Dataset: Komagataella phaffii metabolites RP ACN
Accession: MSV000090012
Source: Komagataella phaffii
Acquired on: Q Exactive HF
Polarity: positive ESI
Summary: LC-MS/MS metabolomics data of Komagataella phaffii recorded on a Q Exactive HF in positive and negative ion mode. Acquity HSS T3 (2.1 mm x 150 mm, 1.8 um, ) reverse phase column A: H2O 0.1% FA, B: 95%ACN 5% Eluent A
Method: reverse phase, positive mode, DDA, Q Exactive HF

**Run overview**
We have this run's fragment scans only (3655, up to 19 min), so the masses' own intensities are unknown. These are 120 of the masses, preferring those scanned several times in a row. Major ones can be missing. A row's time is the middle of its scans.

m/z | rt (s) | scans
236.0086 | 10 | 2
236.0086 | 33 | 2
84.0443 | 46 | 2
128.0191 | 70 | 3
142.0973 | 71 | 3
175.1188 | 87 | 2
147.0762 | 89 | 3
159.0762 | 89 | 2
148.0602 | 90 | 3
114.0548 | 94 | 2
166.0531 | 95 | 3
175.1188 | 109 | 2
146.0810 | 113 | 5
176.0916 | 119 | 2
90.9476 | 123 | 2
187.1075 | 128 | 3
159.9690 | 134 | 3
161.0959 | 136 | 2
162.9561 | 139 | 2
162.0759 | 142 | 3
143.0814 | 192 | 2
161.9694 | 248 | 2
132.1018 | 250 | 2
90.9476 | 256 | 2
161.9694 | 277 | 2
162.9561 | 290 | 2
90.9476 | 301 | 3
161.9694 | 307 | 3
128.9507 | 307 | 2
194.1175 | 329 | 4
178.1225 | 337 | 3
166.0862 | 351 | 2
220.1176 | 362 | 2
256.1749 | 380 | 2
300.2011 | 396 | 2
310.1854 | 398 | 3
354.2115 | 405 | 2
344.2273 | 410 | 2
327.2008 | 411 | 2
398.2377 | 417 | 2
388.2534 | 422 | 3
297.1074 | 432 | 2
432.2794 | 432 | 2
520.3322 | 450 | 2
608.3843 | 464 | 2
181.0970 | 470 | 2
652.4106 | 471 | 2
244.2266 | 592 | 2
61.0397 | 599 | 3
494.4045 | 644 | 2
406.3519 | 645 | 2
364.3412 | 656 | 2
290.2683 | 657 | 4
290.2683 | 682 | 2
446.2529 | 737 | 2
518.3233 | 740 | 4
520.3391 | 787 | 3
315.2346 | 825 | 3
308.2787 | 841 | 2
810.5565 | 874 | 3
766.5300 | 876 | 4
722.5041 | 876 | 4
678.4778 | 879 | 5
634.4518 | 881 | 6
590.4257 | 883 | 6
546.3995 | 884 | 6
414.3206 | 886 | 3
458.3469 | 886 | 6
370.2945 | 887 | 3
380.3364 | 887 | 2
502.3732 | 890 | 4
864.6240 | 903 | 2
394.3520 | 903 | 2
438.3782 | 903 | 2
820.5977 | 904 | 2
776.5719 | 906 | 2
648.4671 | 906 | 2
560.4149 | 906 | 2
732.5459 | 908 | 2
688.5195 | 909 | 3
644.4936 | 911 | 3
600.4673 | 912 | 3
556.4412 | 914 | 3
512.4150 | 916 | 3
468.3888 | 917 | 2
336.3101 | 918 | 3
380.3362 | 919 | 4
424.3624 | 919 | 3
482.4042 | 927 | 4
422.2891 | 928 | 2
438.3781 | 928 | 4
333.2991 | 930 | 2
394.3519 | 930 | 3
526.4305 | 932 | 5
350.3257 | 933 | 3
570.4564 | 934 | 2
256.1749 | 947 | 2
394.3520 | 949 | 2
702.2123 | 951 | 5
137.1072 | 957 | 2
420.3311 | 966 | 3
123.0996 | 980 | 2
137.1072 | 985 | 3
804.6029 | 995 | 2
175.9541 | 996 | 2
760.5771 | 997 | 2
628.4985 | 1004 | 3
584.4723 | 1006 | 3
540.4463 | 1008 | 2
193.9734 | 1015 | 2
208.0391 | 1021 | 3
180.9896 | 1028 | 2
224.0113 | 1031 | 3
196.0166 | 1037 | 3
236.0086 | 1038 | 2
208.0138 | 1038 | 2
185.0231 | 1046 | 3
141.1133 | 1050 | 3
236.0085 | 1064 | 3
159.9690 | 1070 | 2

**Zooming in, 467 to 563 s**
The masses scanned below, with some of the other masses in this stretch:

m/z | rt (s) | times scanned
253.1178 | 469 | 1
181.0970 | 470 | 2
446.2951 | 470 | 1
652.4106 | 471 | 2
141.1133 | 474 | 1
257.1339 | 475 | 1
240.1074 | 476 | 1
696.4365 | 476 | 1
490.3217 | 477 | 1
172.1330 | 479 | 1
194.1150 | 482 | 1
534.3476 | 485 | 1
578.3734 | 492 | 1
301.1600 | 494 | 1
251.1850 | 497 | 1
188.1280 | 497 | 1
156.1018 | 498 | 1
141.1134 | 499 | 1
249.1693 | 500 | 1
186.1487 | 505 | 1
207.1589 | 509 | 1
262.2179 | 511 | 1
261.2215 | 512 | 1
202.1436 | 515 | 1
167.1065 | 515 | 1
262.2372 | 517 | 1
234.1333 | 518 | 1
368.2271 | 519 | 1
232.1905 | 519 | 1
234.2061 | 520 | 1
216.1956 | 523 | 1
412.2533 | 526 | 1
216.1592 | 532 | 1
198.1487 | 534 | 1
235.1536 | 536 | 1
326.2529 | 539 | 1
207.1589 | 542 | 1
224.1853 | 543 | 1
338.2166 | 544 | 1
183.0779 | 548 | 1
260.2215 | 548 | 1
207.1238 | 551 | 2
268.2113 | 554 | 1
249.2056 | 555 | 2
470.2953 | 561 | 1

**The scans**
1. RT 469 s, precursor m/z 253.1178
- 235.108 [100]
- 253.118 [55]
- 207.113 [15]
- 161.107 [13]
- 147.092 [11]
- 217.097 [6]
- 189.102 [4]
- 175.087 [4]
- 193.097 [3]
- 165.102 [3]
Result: C12H17N2O4+; most likely C12H16N2O4 as [M+H]+. No structure assigned. Confidence 0.97.
Peaks:
- m/z 253.118 C12H17N2O4+ precursor
- m/z 235.108 C12H15N2O3+ (loss of H2O)
- m/z 217.097 C12H13N2O2+ (loss of 2 H2O)
- m/z 207.113 C11H15N2O2+ (loss of CH2O2)
- m/z 161.107 C10H13N2+ (loss of C2H4O4)
- m/z 147.092 C9H11N2+
Structure candidates for C12H16N2O4 [M+H]+, most likely first:
- 3-ethyl-2,5-pyrazinedipropanoic acid, CCc1nc(CCC(=O)O)cnc1CCC(=O)O 0.32
- Cc1nc(CCC(=O)O)c(C)nc1CCC(=O)O 0.13
- OCC1Cc2nc3c(nc2CO1)C(CO)OCC3 0.05
- other 0.50

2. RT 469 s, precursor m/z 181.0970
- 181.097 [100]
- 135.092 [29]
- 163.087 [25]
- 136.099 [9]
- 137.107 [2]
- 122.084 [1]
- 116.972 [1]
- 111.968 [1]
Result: Composition C9H13N2O2+; not identified further. Confidence 1.00.
Peaks:
- m/z 181.097 C9H13N2O2+ precursor
- m/z 163.087 C9H11N2O+ (loss of H2O)
- m/z 137.107 C8H13N2+ (loss of CO2)
- m/z 136.099 C8H12N2+•
- m/z 135.092 C8H11N2+ (loss of CH2O2)

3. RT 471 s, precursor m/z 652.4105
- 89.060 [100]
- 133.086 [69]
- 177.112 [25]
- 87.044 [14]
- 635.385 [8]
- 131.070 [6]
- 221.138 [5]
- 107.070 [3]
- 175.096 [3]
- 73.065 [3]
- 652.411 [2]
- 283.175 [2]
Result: Tentative: HO-PEG14-OH (C28H58O15, [M+NH4]+), C(O)COCCOCCOCCOCCOCCOCCOCCOCCOCCOCCOCCOCCOCCO, or a close isomer.
Peaks:
- m/z 652.411 C28H62NO15+ precursor
- m/z 221.138 C10H21O5+
- m/z 177.112 C8H17O4+
- m/z 175.096 C8H15O4+
- m/z 133.086 C6H13O3+
- m/z 131.070 C6H11O3+
- m/z 89.060 C4H9O2+
- m/z 87.044 C4H7O2+
- m/z 73.065 C4H9O+

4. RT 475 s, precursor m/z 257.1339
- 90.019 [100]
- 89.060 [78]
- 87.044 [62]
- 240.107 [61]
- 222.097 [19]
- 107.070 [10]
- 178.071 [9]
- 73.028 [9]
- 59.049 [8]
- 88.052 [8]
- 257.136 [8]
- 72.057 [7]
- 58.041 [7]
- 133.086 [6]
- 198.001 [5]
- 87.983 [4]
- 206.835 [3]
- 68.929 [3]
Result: Best ion formula, uncertain: C8H21N2O7+. Confidence 0.51.
Peaks:
- m/z 257.136 C8H21N2O7+ precursor
- m/z 240.107 C8H18NO7+ (loss of NH3)
- m/z 222.097 C8H16NO6+ (loss of H2O + NH3)
- m/z 178.071 C6H12NO5+
- m/z 133.086 C6H13O3+
- m/z 107.070 C4H11O3+
- m/z 90.019 C2H4NO3+
- m/z 89.060 C4H9O2+
- m/z 87.044 C4H7O2+
- m/z 73.028 C3H5O2+
- m/z 59.049 C3H7O+

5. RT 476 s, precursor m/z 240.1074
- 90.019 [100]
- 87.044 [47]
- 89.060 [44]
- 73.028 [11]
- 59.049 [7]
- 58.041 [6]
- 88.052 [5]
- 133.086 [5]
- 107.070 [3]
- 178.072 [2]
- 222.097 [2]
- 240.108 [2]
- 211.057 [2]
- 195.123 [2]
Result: Composition C8H18NO7+; not identified further. Confidence 1.00.
Peaks:
- m/z 240.108 C8H18NO7+ precursor
- m/z 133.086 C6H13O3+
- m/z 90.019 C2H4NO3+
- m/z 89.060 C4H9O2+
- m/z 87.044 C4H7O2+
- m/z 73.028 C3H5O2+
- m/z 59.049 C3H7O+

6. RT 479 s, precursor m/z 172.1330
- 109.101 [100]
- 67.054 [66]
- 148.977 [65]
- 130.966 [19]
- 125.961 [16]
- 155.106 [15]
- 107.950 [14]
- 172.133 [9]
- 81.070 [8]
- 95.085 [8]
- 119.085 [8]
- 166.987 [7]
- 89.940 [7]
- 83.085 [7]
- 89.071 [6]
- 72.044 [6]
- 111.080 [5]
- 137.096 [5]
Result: C9H18NO2+; most likely C9H14O2 as [M+NH4]+. No structure assigned. Confidence 0.91.
Peaks:
- m/z 172.133 C9H18NO2+ precursor
- m/z 155.106 C9H15O2+ (loss of NH3)
- m/z 137.096 C9H13O+ (loss of H2O + NH3)
- m/z 119.085 C9H11+ (loss of 2 H2O + NH3)
- m/z 111.080 C7H11O+ (loss of C2H7NO)
- m/z 109.101 C8H13+ (loss of CH5NO2)
- m/z 95.085 C7H11+ (loss of C2H7NO2)
- m/z 83.085 C6H11+ (loss of C3H7NO2)
- m/z 81.070 C6H9+ (loss of C3H9NO2)
- m/z 67.054 C5H7+

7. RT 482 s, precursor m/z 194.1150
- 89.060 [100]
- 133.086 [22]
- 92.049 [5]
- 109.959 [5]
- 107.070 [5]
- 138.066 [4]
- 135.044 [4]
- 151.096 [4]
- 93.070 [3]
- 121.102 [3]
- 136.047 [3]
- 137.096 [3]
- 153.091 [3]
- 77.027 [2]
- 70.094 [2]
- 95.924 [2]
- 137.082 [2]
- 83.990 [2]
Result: Composition C9H17NNaO2+; not identified further. This ion alone may not settle the call. Confidence 0.93.
Peaks:
- m/z 92.049 C6H6N+

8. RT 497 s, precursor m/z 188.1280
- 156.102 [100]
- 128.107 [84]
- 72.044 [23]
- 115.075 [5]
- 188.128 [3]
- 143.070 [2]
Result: C9H18NO3+; most likely C9H17NO3 as [M+H]+. No structure assigned. Confidence 0.88.
Peaks:
- m/z 188.128 C9H18NO3+ precursor
- m/z 156.102 C8H14NO2+ (loss of CH4O)
- m/z 128.107 C7H14NO+ (loss of C2H4O2)
- m/z 115.075 C6H11O2+ (loss of C3H7NO)
- m/z 72.044 C3H6NO+

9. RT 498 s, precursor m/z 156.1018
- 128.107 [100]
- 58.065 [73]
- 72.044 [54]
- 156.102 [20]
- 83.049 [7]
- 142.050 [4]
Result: Composition C8H14NO2+; not identified further. Confidence 1.00.
Peaks:
- m/z 156.102 C8H14NO2+ precursor
- m/z 128.107 C7H14NO+ (loss of CO)
- m/z 83.049 C5H7O+ (loss of C3H7NO)
- m/z 72.044 C3H6NO+ (loss of C5H8O)
- m/z 58.065 C3H8N+ (loss of C5H6O2)
Structure candidates for C8H13NO2 [M+H]+, most likely first:
- Bemegride, CCC1(C)CC(=O)NC(=O)C1 0.13
- other 0.87

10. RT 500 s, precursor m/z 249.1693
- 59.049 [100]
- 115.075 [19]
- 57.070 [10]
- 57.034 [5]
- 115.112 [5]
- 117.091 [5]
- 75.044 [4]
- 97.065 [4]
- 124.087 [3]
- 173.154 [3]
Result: C12H25O5+; most likely C12H24O5 as [M+H]+. No structure assigned. Confidence 0.96.
Peaks:
- m/z 117.091 C6H13O2+
- m/z 115.112 C7H15O+
- m/z 115.075 C6H11O2+
- m/z 75.044 C3H7O2+
- m/z 59.049 C3H7O+
- m/z 57.070 C4H9+
- m/z 57.034 C3H5O+

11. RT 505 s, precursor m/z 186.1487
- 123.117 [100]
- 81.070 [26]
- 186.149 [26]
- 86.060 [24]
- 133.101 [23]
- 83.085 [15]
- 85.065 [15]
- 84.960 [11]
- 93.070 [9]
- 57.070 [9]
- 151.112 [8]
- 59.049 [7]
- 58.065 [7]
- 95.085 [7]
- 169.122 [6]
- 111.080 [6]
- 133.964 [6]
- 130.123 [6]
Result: Composition C10H20NO2+; not identified further. Confidence 0.99.
Peaks:
- m/z 186.149 C10H20NO2+ precursor
- m/z 169.122 C10H17O2+ (loss of NH3)
- m/z 151.112 C10H15O+ (loss of H2O + NH3)
- m/z 133.101 C10H13+ (loss of 2 H2O + NH3)
- m/z 130.123 C7H16NO+ (loss of C3H4O)
- m/z 123.117 C9H15+ (loss of CH5NO2)
- m/z 111.080 C7H11O+ (loss of C3H9NO)
- m/z 95.085 C7H11+ (loss of C3H9NO2)
- m/z 93.070 C7H9+
- m/z 86.060 C4H8NO+
- m/z 85.065 C5H9O+
- m/z 83.085 C6H11+
- m/z 81.070 C6H9+
- m/z 59.049 C3H7O+
- m/z 58.065 C3H8N+
- m/z 57.070 C4H9+

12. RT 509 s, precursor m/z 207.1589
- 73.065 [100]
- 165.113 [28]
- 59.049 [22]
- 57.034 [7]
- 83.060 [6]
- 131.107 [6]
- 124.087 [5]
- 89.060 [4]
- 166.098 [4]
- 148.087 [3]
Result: C10H23O4+; most likely C10H22O4 as [M+H]+. No structure assigned. Confidence 0.97. Likely class: Organooxygen compounds.
Peaks:
- m/z 131.107 C7H15O2+ (loss of C3H8O2)
- m/z 89.060 C4H9O2+
- m/z 73.065 C4H9O+
- m/z 59.049 C3H7O+
- m/z 57.034 C3H5O+
Structure candidates for C10H22O4 [M+H]+, most likely first:
- COCC(C)OCC(C)OCC(C)O 0.23
- 2-[2-(2-methoxypropoxy)propoxy]propan-1-ol, COC(C)COC(C)COC(C)CO 0.06
- 3-[3-(3-methoxypropoxy)propoxy]propan-1-ol, COCCCOCCCOCCCO 0.05
- other 0.66

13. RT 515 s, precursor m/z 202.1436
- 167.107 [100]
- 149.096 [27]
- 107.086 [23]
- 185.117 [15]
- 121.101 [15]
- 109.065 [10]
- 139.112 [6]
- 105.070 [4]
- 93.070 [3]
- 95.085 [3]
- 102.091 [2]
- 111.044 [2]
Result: C10H20NO3+; most likely C10H16O3 as [M+NH4]+. No structure assigned. Confidence 0.99. Likely class: Lactones.
Peaks:
- m/z 185.117 C10H17O3+ (loss of NH3)
- m/z 167.107 C10H15O2+ (loss of H2O + NH3)
- m/z 149.096 C10H13O+ (loss of 2 H2O + NH3)
- m/z 139.112 C9H15O+ (loss of CH5NO2)
- m/z 121.101 C9H13+
- m/z 109.065 C7H9O+
- m/z 107.086 C8H11+
Structure candidates for C10H16O3 [M+NH4]+, most likely first:
- CC(=O)CCCCC1CCC(=O)O1 (in silico) 0.17
- CC(=O)CCC1CC(=O)OC1(C)C 0.03
- 6,6-dimethyl-5-(2-oxopropyl)oxan-2-one, CC(=O)CC1CCC(=O)OC1(C)C 0.03
- other 0.77

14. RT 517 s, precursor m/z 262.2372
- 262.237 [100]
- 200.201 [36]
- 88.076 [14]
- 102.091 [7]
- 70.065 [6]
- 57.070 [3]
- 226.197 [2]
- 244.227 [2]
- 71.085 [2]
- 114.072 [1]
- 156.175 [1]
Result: Composition C14H32NO3+; not identified further. Confidence 1.00. Likely class: Organonitrogen compounds.
Peaks:
- m/z 262.237 C14H32NO3+ precursor
- m/z 244.227 C14H30NO2+ (loss of H2O)
- m/z 200.201 C12H26NO+ (loss of C2H6O2)
- m/z 102.091 C5H12NO+
- m/z 88.076 C4H10NO+
- m/z 71.085 C5H11+
- m/z 70.065 C4H8N+
- m/z 57.070 C4H9+

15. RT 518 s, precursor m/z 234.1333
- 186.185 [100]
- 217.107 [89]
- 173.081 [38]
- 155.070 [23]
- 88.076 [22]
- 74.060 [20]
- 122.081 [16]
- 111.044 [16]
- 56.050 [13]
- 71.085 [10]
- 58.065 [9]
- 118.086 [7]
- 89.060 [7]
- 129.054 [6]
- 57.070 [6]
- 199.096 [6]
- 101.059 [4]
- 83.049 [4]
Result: Composition C10H20NO5+; not identified further. Confidence 0.99.
Peaks:
- m/z 217.107 C10H17O5+ (loss of NH3)
- m/z 199.096 C10H15O4+ (loss of H2O + NH3)
- m/z 173.081 C8H13O4+ (loss of C2H7NO)
- m/z 155.070 C8H11O3+
- m/z 129.054 C6H9O3+
- m/z 111.044 C6H7O2+
- m/z 101.059 C5H9O2+
- m/z 89.060 C4H9O2+
- m/z 71.085 C5H11+
- m/z 57.070 C4H9+

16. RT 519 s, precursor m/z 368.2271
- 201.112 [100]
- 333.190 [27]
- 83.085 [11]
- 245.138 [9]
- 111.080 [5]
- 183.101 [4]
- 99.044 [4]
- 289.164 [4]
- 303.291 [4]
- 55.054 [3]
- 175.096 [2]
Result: C16H34NO8+; most likely C16H30O8 as [M+NH4]+. No structure assigned. Confidence 0.98.
Peaks:
- m/z 333.190 C16H29O7+ (loss of H2O + NH3)
- m/z 201.112 C10H17O4+
- m/z 111.080 C7H11O+
- m/z 83.085 C6H11+
Structure candidates for C16H30O8 [M+NH4]+, most likely first:
- O=C(O)CCCCCCC(=O)OCCOCCOCCOCCO 0.48
- O=C(CCCCCCC(=O)OCCOCCO)OCCOCCO (in silico) 0.05
- other 0.47

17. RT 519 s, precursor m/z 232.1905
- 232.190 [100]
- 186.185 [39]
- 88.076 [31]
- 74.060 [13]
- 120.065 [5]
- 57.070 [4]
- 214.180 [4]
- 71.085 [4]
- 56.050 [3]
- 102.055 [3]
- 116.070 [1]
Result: C12H26NO3+; most likely C12H25NO3 as [M+H]+. No structure assigned. Confidence 0.99. Likely class: Carboxylic acids and derivatives.
Peaks:
- m/z 232.190 C12H26NO3+ precursor
- m/z 214.180 C12H24NO2+ (loss of H2O)
- m/z 186.185 C11H24NO+ (loss of CH2O2)
- m/z 120.065 C4H10NO3+
- m/z 102.055 C4H8NO2+
- m/z 88.076 C4H10NO+
- m/z 74.060 C3H8NO+
- m/z 71.085 C5H11+
- m/z 57.070 C4H9+
- m/z 56.050 C3H6N+
Structure candidates for C12H25NO3 [M+H]+, most likely first:
- CCCCCCCCN(CCO)CC(=O)O (in silico) 0.15
- other 0.85

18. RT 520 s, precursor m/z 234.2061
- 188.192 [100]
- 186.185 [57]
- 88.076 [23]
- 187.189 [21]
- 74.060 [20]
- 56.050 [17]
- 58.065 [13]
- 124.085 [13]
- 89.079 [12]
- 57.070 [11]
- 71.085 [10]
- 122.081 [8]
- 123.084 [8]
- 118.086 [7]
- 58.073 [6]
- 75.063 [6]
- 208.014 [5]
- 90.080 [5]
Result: Best ion formula, uncertain: C12H28NO3+. Confidence 0.61.
Peaks:
- m/z 186.185 C11H24NO+ (loss of CH4O2)
- m/z 122.081 C4H12NO3+
- m/z 118.086 C5H12NO2+
- m/z 88.076 C4H10NO+
- m/z 74.060 C3H8NO+
- m/z 71.085 C5H11+
- m/z 58.065 C3H8N+
- m/z 57.070 C4H9+
- m/z 56.050 C3H6N+

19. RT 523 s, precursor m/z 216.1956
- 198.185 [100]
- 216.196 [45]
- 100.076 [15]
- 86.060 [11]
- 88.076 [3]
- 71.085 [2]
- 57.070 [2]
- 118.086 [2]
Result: C12H26NO2+; most likely C12H25NO2 as [M+H]+. No structure assigned. Confidence 0.98.
Peaks:
- m/z 216.196 C12H26NO2+ precursor
- m/z 198.185 C12H24NO+ (loss of H2O)
- m/z 100.076 C5H10NO+
- m/z 86.060 C4H8NO+

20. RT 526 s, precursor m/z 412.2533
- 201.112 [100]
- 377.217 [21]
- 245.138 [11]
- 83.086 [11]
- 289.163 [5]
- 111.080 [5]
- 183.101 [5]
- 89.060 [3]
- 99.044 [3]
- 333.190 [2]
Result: C18H38NO9+; most likely C18H34O9 as [M+NH4]+. No structure assigned. Confidence 0.92.
Peaks:
- m/z 377.217 C18H33O8+ (loss of H2O + NH3)
- m/z 201.112 C10H17O4+
- m/z 183.101 C10H15O3+
- m/z 111.080 C7H11O+
- m/z 83.086 C6H11+
Structure candidates for C18H34O9 [M+NH4]+, most likely first:
- O=C(O)CCCCCCC(=O)OCCOCCOCCOCCOCCO (in silico) 0.20
- other 0.80

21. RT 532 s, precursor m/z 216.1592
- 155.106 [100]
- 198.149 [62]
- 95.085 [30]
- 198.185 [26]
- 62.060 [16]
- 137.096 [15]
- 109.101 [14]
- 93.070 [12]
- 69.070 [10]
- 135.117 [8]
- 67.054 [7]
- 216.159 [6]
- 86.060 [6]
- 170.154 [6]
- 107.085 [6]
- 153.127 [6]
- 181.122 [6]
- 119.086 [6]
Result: Best ion formula, uncertain: C11H22NO3+. Confidence 0.81.
Peaks:
- m/z 216.159 C11H22NO3+ precursor
- m/z 198.149 C11H20NO2+ (loss of H2O)
- m/z 181.122 C11H17O2+ (loss of H2O + NH3)
- m/z 170.154 C10H20NO+ (loss of CH2O2)
- m/z 155.106 C9H15O2+ (loss of C2H7NO)
- m/z 153.127 C10H17O+ (loss of CH5NO2)
- m/z 137.096 C9H13O+
- m/z 135.117 C10H15+
- m/z 119.086 C9H11+
- m/z 109.101 C8H13+
- m/z 107.085 C8H11+
- m/z 95.085 C7H11+
- m/z 93.070 C7H9+
- m/z 86.060 C4H8NO+
- m/z 69.070 C5H9+
- m/z 67.054 C5H7+
- m/z 62.060 C2H8NO+

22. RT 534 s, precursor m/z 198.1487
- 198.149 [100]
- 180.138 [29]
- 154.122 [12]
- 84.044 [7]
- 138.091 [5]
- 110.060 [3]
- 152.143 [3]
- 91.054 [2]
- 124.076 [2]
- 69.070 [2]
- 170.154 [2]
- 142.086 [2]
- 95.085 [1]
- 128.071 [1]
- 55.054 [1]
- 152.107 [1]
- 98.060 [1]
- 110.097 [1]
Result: Composition C11H20NO2+; not identified further. Confidence 1.00.
Peaks:
- m/z 198.149 C11H20NO2+ precursor
- m/z 180.138 C11H18NO+ (loss of H2O)
- m/z 170.154 C10H20NO+ (loss of CO)
- m/z 154.122 C9H16NO+ (loss of C2H4O)
- m/z 152.143 C10H18N+ (loss of CH2O2)
- m/z 152.107 C9H14NO+ (loss of C2H6O)
- m/z 142.086 C7H12NO2+ (loss of C4H8)
- m/z 138.091 C8H12NO+ (loss of C3H8O)
- m/z 128.071 C6H10NO2+ (loss of C5H10)
- m/z 124.076 C7H10NO+ (loss of C4H10O)
- m/z 110.060 C6H8NO+ (loss of C5H12O)
- m/z 95.085 C7H11+
- m/z 91.054 C7H7+
- m/z 84.044 C4H6NO+
- m/z 69.070 C5H9+
- m/z 55.054 C4H7+

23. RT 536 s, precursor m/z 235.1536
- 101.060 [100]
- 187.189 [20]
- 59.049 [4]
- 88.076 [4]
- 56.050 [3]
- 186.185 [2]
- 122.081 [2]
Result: C11H23O5+; most likely C11H22O5 as [M+H]+. No structure assigned. Confidence 0.90.
Peaks:
- m/z 101.060 C5H9O2+
- m/z 59.049 C3H7O+

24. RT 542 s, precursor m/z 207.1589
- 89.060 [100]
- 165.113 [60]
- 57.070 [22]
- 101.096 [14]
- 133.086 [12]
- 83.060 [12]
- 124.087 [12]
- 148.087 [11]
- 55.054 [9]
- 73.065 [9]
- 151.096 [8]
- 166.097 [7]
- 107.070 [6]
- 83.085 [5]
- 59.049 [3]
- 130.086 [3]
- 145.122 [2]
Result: Likely Triethylene glycol monobutyl ether, CCCCOCCOCCOCCO (C10H22O4, [M+H]+). Confidence 0.87. Likely class: Organooxygen compounds.
Peaks:
- m/z 151.096 C6H15O4+ from *OCCOCCOCCO
- m/z 133.086 C6H13O3+ from *CCOCCOCCO
- m/z 107.070 C4H11O3+ from *OCCOCCO
- m/z 101.096 C6H13O+ from *CCOCCCC
- m/z 89.060 C4H9O2+ from *CCOCCO
- m/z 83.085 C6H11+
- m/z 73.065 C4H9O+ from *OCCCC
- m/z 57.070 C4H9+ from *CCCC
- m/z 55.054 C4H7+
Structure candidates for C10H22O4 [M+H]+, most likely first:
- Triethylene glycol monobutyl ether, CCCCOCCOCCOCCO 0.87
- other 0.13

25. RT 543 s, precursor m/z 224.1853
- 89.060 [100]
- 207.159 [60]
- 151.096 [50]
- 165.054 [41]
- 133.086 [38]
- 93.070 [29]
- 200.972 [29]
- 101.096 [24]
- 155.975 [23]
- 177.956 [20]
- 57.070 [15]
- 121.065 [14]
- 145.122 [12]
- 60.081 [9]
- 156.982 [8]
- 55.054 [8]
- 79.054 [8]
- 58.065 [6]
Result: Comes out with scan 24, and the two masses fit one molecule, C10H22O4, as [M+H]+ there and [M+NH4]+ here. [M+NH4]+ of C10H22O4: Triethylene glycol monobutyl ether, CCCCOCCOCCOCCO. Confidence 0.93. Likely class: Organooxygen compounds.
Peaks:
- m/z 207.159 C10H23O4+ (loss of NH3)
- m/z 151.096 C6H15O4+ from *OCCOCCOCCO
- m/z 145.122 C8H17O2+ from *CCOCCOCCCC
- m/z 101.096 C6H13O+ from *CCOCCCC
- m/z 93.070 C7H9+
- m/z 89.060 C4H9O2+ from *CCOCCO
- m/z 79.054 C6H7+
- m/z 57.070 C4H9+ from *CCCC
- m/z 55.054 C4H7+
Structure candidates for C10H22O4 [M+NH4]+, most likely first:
- Triethylene glycol monobutyl ether, CCCCOCCOCCOCCO 0.93
- other 0.07

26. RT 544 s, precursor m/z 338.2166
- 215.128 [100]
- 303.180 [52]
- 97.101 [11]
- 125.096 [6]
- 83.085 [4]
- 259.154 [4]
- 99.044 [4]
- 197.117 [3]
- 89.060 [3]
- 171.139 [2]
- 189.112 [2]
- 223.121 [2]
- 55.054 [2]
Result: C15H32NO7+; most likely C15H28O7 as [M+NH4]+. No structure assigned. Some main peaks are unassigned, so the spectrum may be mixed.

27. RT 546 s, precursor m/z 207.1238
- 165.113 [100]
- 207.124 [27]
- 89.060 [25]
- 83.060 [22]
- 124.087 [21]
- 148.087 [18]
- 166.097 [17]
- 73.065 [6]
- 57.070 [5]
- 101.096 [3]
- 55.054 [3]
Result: Composition C10H15N4O+; not identified further. Confidence 0.99.
Peaks:
- m/z 207.124 C10H15N4O+ precursor
- m/z 166.097 C8H12N3O+ (loss of C2H3N)
- m/z 165.113 C8H13N4+ (loss of C2H2O)
- m/z 148.087 C8H10N3+ (loss of C2H5NO)
- m/z 124.087 C6H10N3+ (loss of C4H5NO)
- m/z 83.060 C4H7N2+
- m/z 73.065 C4H9O+
- m/z 57.070 C4H9+

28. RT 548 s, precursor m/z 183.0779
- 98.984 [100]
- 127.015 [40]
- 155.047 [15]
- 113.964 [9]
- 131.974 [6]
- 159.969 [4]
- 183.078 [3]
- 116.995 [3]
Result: [M+H]+ of C6H15O4P: Triethyl phosphate, CCOP(=O)(OCC)OCC. Confidence 0.97. Likely class: Organic phosphoric acids and derivatives.
Peaks:
- m/z 183.078 C6H16O4P+ precursor
- m/z 155.047 C4H12O4P+ (loss of C2H4)
- m/z 127.015 C2H8O4P+ (loss of C4H8)
- m/z 98.984 H4O4P+ (loss of C6H12)
Structure candidates for C6H15O4P [M+H]+, most likely first:
- Triethyl phosphate, CCOP(=O)(OCC)OCC 0.97
- other 0.03

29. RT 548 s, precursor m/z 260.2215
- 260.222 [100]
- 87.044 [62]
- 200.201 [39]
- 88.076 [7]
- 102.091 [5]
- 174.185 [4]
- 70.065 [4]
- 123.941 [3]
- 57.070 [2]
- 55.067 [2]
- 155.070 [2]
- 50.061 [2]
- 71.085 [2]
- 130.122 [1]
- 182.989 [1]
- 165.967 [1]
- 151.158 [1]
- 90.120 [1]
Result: C14H30NO3+; most likely C14H29NO3 as [M+H]+. No structure assigned. Confidence 0.89.
Peaks:
- m/z 260.222 C14H30NO3+ precursor
- m/z 200.201 C12H26NO+ (loss of C2H4O2)
- m/z 174.185 C10H24NO+ (loss of C4H6O2)
- m/z 102.091 C5H12NO+
- m/z 88.076 C4H10NO+
- m/z 87.044 C4H7O2+
- m/z 70.065 C4H8N+
Structure candidates for C14H29NO3 [M+H]+, most likely first:
- CCCCCCCCN(CCO)CCOC(C)=O (in silico) 0.15
- other 0.85

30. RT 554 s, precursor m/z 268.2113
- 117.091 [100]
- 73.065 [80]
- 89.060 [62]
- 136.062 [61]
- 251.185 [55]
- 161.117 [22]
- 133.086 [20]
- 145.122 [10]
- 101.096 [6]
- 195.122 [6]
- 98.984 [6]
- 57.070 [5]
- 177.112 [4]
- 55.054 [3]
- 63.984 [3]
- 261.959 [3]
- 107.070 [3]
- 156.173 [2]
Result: C12H30NO5+; most likely C12H26O5 as [M+NH4]+. No structure assigned. Confidence 0.99. Likely class: Organooxygen compounds.
Peaks:
- m/z 251.185 C12H27O5+ (loss of NH3)
- m/z 195.122 C8H19O5+ (loss of C4H11N)
- m/z 145.122 C8H17O2+
- m/z 133.086 C6H13O3+
- m/z 117.091 C6H13O2+
- m/z 101.096 C6H13O+
- m/z 89.060 C4H9O2+
- m/z 73.065 C4H9O+
- m/z 57.070 C4H9+
Structure candidates for C12H26O5 [M+NH4]+, most likely first:
- Tetraethyleneglycol monobutyl ether, CCCCOCCOCCOCCOCCO 0.10
- 3,6,9,12,15-Pentaoxaheptadecane, CCOCCOCCOCCOCCOCC 0.05
- other 0.85

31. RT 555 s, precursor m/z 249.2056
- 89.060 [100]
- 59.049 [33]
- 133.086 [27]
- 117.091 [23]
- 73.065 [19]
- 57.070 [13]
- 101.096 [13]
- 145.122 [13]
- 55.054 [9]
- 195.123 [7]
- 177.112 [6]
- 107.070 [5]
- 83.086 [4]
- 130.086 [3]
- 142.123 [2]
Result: C13H29O4+; most likely C13H28O4 as [M+H]+. No structure assigned. Confidence 0.99. Likely class: Organooxygen compounds.
Peaks:
- m/z 177.112 C8H17O4+ (loss of C5H12)
- m/z 145.122 C8H17O2+
- m/z 133.086 C6H13O3+
- m/z 117.091 C6H13O2+
- m/z 107.070 C4H11O3+
- m/z 101.096 C6H13O+
- m/z 89.060 C4H9O2+
- m/z 73.065 C4H9O+
- m/z 59.049 C3H7O+
- m/z 57.070 C4H9+
- m/z 55.054 C4H7+
Structure candidates for C13H28O4 [M+H]+, most likely first:
- 1-[2-[2-(2-propoxyethoxy)ethoxy]ethoxy]butane, CCCCOCCOCCOCCOCCC 0.10
- other 0.90

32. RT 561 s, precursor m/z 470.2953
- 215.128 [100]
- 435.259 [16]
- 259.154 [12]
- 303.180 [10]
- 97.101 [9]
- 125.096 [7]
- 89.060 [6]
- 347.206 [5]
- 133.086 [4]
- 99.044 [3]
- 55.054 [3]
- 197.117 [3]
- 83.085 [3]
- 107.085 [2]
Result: C21H44NO10+; most likely C21H40O10 as [M+NH4]+. No structure assigned. Confidence 0.96.
Peaks:
- m/z 435.259 C21H39O9+ (loss of H2O + NH3)
- m/z 215.128 C11H19O4+
- m/z 125.096 C8H13O+
- m/z 97.101 C7H13+
- m/z 89.060 C4H9O2+
Structure candidates for C21H40O10 [M+NH4]+, most likely first:
- O=C(O)CCCCCCCC(=O)OCCOCCOCCOCCOCCOCCO (in silico) 0.21
- other 0.79

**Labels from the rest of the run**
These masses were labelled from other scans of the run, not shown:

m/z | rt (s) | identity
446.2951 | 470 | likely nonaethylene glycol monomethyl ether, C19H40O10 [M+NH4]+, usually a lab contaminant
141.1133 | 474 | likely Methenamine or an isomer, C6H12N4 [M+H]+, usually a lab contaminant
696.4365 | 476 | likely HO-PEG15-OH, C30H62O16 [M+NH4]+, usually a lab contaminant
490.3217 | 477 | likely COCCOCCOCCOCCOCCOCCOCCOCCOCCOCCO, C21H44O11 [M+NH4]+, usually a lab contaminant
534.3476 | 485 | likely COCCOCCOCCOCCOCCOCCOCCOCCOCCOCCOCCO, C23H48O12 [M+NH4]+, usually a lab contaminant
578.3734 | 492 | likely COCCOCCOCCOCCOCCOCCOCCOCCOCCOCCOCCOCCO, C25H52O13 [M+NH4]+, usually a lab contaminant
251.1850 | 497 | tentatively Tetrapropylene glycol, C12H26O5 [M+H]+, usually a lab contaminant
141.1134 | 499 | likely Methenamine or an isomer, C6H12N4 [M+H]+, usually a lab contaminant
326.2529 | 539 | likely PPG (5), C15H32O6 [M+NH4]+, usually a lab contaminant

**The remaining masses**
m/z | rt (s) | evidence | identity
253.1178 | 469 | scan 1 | probably C12H16N2O4 [M+H]+
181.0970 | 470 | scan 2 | C9H13N2O2+
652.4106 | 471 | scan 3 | tentatively HO-PEG14-OH or an isomer, C28H58O15 [M+NH4]+, usually a lab contaminant
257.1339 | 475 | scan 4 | tentatively C8H21N2O7+
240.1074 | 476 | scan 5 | C8H18NO7+
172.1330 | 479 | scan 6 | probably C9H14O2 [M+NH4]+
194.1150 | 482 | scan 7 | probably C9H17NNaO2+
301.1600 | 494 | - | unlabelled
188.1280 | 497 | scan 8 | probably C9H17NO3 [M+H]+
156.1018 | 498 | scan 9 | C8H14NO2+
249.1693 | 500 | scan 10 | probably C12H24O5 [M+H]+
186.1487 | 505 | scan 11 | C10H20NO2+
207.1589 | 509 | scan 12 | probably C10H22O4 [M+H]+
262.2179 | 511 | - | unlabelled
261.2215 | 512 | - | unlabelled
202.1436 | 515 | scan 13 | probably C10H16O3 [M+NH4]+
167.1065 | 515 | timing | probably [M+H-H2O]+ of the molecule that gives 202.1436 (C10H16O3)
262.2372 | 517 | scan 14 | C14H32NO3+
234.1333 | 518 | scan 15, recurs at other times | C10H20NO5+ (perhaps background, or a peak's tail)
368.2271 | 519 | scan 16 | probably C16H30O8 [M+NH4]+
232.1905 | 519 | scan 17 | probably C12H25NO3 [M+H]+
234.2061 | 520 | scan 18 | tentatively C12H28NO3+
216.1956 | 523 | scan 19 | probably C12H25NO2 [M+H]+
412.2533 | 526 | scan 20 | probably C18H34O9 [M+NH4]+
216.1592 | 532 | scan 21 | tentatively C11H22NO3+
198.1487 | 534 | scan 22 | C11H20NO2+
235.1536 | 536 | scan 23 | probably C11H22O5 [M+H]+
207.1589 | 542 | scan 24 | likely Triethylene glycol monobutyl ether, C10H22O4 [M+H]+, usually a lab contaminant
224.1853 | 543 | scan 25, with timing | probably [M+NH4]+ of the molecule that gives 207.1589 (likely Triethylene glycol monobutyl ether), usually a lab contaminant
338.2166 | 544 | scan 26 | probably C15H28O7 [M+NH4]+ (the spectrum may be mixed)
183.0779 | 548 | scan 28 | Triethyl phosphate, C6H15O4P [M+H]+, usually a lab contaminant
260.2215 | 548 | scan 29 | probably C14H29NO3 [M+H]+
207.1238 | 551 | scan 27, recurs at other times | C10H15N4O+ (perhaps background, or a peak's tail)
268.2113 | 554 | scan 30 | probably C12H26O5 [M+NH4]+
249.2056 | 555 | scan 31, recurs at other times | probably C13H28O4 [M+H]+ (perhaps background, or a peak's tail)
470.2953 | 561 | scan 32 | probably C21H40O10 [M+NH4]+

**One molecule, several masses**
- At 515 s, 2 masses probably come from one molecule, C10H16O3: 202.1436 [M+NH4]+ and 167.1065 [M+H-H2O]+.
- At 542 s, 2 masses probably come from one molecule, likely Triethylene glycol monobutyl ether (C10H22O4), usually a lab contaminant: 207.1589 [M+H]+ and 224.1853 [M+NH4]+.